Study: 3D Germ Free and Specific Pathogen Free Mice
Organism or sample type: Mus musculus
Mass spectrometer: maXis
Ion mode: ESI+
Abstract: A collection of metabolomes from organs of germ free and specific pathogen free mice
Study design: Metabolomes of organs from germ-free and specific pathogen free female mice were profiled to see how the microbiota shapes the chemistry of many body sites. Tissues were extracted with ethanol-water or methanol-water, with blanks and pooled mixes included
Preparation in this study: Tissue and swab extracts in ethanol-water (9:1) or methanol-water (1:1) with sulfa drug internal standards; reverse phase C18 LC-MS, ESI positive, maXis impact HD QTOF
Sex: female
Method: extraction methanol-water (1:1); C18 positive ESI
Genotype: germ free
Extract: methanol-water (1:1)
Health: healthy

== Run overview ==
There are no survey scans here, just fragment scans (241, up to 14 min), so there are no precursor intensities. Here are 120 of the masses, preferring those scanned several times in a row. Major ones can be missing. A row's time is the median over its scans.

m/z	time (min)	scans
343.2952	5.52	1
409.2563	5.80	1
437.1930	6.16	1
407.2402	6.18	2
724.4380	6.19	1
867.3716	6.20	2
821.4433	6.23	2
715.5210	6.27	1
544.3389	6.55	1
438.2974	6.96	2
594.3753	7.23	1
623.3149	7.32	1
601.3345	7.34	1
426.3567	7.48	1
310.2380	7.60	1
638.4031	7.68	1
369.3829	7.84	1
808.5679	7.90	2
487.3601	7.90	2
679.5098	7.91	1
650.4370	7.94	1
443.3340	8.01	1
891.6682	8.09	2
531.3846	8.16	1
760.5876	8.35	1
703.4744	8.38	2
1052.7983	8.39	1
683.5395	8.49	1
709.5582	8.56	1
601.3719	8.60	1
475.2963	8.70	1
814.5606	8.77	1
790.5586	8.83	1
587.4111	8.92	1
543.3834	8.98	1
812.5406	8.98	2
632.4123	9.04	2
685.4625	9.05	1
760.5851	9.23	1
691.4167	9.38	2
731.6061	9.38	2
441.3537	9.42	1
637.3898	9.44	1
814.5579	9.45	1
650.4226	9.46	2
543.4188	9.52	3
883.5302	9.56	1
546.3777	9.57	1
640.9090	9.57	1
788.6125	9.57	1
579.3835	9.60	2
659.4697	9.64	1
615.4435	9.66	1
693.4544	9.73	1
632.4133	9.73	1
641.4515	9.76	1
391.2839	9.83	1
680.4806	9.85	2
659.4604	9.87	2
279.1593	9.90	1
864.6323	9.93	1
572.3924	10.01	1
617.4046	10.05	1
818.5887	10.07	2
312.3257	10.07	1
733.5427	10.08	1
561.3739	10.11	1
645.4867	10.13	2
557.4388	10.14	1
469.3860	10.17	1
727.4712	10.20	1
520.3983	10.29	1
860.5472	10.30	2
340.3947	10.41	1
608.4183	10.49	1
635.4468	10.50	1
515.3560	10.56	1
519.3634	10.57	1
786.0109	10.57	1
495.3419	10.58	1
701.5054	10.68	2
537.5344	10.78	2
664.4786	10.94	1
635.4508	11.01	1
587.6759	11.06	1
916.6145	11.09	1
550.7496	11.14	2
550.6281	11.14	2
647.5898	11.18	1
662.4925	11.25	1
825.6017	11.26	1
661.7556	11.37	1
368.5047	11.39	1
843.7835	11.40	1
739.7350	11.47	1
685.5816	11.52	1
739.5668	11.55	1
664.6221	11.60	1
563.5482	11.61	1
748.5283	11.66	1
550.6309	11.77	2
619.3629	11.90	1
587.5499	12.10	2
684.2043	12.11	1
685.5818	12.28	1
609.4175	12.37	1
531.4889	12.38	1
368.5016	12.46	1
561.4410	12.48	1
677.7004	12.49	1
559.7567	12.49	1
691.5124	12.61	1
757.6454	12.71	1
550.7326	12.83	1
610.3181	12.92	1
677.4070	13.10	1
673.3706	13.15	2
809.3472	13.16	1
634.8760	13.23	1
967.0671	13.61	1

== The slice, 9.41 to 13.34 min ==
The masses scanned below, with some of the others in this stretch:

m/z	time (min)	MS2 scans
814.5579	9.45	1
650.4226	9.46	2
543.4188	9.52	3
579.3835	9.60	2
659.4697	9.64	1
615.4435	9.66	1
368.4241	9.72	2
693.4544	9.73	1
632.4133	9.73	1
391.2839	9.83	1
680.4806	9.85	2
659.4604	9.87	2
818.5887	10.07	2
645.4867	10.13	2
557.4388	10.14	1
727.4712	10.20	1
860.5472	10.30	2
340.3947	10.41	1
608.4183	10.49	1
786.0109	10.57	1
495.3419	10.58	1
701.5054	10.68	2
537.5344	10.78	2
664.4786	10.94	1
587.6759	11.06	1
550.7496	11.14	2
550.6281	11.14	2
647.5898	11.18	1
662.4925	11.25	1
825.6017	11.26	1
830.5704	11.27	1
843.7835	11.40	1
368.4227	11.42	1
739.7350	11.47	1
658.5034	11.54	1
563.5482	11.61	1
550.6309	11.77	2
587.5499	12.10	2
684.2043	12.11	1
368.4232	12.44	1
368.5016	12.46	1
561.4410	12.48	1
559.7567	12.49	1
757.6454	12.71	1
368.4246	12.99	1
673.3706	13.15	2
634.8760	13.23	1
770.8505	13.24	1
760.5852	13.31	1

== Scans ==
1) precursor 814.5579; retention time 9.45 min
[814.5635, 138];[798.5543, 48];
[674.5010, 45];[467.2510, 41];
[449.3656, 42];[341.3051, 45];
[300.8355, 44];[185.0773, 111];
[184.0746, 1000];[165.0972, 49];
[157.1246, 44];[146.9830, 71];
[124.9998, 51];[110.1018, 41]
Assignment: Likely formula C44H80NO10P ([M+H]+, ion C44H81NO10P+). Class: Glycerophospholipids.
Assigned peaks: 124.9998 C2H6O4P+; 341.3051 C21H41O3+; 674.5010 C40H68NO7+; 814.5635 C44H81NO10P+ (precursor)
Chance of each structure: p-isopgf2-pc, CCCCCCCCCCCCCCCC(=O)OCC(COP(=O)([O-])OCC[N+](C)(C)C)OC(=O)CCCC=CCC1C(O)CC(O)C1C=CC(O)CCCCC as [M+H-H2O]+ (4%); CCCCCCCCCCCCCCC=COCC(COP(=O)([O-])OCC[N+](C)(C)C)OC(=O)CCCC=CCC1C(O)CC(=O)C1C=CC(O)CCCCC as [M+H]+ (3%); something else (93%)

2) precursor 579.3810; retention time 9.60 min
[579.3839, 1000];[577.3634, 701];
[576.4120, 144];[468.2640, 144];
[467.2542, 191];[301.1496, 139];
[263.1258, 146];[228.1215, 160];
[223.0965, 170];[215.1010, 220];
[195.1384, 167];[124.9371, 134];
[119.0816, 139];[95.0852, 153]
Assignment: By mass alone: 119.0816 C4H11N2O2+, 95.0852 C7H11+.

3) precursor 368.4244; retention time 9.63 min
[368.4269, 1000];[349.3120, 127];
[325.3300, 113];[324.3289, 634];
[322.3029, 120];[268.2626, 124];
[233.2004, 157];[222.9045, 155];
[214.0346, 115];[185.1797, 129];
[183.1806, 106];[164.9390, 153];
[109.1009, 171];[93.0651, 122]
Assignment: Tentative composition C25H54N+. This scan alone may not settle the call. Much of the strong signal is not assigned to this ion.

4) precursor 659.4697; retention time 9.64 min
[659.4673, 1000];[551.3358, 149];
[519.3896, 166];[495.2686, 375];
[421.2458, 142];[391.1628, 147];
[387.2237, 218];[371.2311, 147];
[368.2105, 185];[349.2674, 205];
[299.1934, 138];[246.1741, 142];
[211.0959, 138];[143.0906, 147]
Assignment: Tentative composition C34H68NaO10+. This ion alone may not settle the call.

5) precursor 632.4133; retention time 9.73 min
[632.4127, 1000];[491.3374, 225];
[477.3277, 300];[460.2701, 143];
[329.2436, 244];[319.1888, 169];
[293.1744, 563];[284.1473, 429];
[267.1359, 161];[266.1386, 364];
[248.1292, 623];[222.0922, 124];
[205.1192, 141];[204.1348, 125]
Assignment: No confident match or formula.

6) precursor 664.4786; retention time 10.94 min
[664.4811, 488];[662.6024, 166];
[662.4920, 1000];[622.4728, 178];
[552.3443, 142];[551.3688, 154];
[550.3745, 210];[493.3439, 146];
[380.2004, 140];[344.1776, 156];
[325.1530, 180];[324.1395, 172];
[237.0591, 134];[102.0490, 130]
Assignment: Not annotated.

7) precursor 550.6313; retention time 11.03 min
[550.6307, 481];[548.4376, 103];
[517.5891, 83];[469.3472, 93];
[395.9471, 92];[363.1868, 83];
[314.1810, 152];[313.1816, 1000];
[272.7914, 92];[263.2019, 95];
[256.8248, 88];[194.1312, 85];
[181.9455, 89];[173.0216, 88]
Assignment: Tentative composition C38H80N+. This scan alone may not settle the call. Much of the strong signal is not assigned to this ion.

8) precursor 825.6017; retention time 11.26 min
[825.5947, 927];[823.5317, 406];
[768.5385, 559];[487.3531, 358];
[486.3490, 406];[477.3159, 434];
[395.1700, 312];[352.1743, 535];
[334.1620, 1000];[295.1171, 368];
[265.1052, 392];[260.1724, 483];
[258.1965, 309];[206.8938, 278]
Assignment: Unknown.

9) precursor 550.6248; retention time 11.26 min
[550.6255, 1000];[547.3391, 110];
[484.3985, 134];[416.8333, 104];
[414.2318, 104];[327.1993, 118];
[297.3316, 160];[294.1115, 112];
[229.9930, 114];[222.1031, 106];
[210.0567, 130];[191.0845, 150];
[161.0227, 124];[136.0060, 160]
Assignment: Tentative composition C38H80N+. This scan alone may not settle the call. Much of the strong signal is not assigned to this ion.

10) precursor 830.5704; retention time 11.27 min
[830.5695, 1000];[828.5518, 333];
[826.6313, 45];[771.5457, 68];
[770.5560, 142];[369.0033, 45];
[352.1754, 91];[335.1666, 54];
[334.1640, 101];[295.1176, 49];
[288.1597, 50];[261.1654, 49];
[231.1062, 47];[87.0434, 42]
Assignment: Tentative composition C46H82NNaO8P+. This scan alone may not settle the call.

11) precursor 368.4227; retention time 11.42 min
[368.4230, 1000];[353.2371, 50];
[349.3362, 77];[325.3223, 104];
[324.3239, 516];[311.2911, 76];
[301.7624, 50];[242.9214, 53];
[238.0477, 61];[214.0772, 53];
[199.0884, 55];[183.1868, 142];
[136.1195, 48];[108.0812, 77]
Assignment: Tentative composition C25H54N+. This scan alone may not settle the call.

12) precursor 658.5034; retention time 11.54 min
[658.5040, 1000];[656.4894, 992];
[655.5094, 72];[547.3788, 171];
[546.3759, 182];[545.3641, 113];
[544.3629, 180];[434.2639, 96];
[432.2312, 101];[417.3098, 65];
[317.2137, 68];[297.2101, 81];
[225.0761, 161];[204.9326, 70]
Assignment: Formula candidates: C40H68NO6+, score 0.26.

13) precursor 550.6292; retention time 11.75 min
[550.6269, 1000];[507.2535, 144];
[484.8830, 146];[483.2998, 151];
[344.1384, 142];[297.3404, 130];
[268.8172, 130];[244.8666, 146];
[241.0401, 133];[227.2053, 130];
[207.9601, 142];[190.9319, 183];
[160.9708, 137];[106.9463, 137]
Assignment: Tentative composition C38H80N+. This scan alone may not settle the call. Much of the strong signal is not assigned to this ion.

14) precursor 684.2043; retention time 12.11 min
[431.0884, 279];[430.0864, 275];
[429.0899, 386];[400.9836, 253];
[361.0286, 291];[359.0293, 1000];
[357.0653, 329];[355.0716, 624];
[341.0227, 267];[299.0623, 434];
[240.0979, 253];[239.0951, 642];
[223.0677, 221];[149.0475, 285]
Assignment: Reads as siloxane background ion. This scan alone may not settle the call.

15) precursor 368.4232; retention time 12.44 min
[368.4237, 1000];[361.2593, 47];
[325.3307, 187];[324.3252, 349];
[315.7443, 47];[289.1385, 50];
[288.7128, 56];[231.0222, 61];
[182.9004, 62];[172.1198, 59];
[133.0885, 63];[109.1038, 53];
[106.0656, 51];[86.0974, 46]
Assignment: Tentative composition C25H54N+. This scan alone may not settle the call.

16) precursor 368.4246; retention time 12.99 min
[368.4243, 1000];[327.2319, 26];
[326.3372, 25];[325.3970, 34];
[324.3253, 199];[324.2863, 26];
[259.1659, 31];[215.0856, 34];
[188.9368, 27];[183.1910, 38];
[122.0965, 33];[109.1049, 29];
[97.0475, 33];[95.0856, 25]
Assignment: Tentative composition C25H54N+. This scan alone may not settle the call.

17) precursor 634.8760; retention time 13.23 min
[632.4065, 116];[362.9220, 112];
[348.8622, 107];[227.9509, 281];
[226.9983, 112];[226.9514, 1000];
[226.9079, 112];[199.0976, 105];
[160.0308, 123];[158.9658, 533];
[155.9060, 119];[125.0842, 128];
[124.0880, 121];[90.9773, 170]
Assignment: Reads as salt cluster ion. This scan alone may not settle the call.

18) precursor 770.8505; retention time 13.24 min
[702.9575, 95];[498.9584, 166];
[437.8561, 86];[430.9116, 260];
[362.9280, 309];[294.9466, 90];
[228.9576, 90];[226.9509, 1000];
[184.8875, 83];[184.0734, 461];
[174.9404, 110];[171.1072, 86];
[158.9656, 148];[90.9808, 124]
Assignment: Reads as salt cluster ion. This scan alone may not settle the call.

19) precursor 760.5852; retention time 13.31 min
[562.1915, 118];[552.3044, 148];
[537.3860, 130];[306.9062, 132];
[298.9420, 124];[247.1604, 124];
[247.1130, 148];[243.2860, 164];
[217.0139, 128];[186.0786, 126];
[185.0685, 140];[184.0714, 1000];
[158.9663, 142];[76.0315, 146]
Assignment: Ion formula C42H83NO8P+; adduct and structure open.

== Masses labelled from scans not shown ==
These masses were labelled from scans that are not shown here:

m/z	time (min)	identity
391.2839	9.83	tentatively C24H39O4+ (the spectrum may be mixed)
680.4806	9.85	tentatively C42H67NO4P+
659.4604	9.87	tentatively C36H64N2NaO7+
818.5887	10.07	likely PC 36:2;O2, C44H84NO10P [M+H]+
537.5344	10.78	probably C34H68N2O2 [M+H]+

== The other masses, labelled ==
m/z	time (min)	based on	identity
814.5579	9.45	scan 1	probably C44H80NO10P [M+H]+
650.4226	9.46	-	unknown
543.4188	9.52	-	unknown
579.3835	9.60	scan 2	unknown
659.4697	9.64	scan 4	tentatively C34H68NaO10+
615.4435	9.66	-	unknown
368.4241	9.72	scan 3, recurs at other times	tentatively C25H54N+ (the spectrum may be mixed) (perhaps background, or a peak's tail)
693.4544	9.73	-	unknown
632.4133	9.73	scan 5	unknown
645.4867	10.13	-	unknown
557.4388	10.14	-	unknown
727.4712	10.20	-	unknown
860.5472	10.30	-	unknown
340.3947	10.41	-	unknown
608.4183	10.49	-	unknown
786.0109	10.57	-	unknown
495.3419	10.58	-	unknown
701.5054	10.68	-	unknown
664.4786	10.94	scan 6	unknown
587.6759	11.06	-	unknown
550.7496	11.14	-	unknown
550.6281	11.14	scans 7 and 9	tentatively C38H80N+ (the spectrum may be mixed)
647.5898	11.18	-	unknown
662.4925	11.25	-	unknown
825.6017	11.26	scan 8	unknown
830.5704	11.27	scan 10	tentatively C46H82NNaO8P+
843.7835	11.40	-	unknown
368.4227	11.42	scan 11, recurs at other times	tentatively C25H54N+ (perhaps background, or a peak's tail)
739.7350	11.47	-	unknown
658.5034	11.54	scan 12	unknown
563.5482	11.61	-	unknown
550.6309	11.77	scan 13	tentatively C38H80N+ (the spectrum may be mixed)
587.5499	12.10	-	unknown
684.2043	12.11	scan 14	probably a siloxane background ion
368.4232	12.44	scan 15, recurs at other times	tentatively C25H54N+ (perhaps background, or a peak's tail)
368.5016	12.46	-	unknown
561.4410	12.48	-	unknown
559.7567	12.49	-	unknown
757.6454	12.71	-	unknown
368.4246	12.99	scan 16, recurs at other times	tentatively C25H54N+ (perhaps background, or a peak's tail)
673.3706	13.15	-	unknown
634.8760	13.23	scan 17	probably a salt cluster ion
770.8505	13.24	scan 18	probably a salt cluster ion
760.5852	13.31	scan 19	probably C42H83NO8P+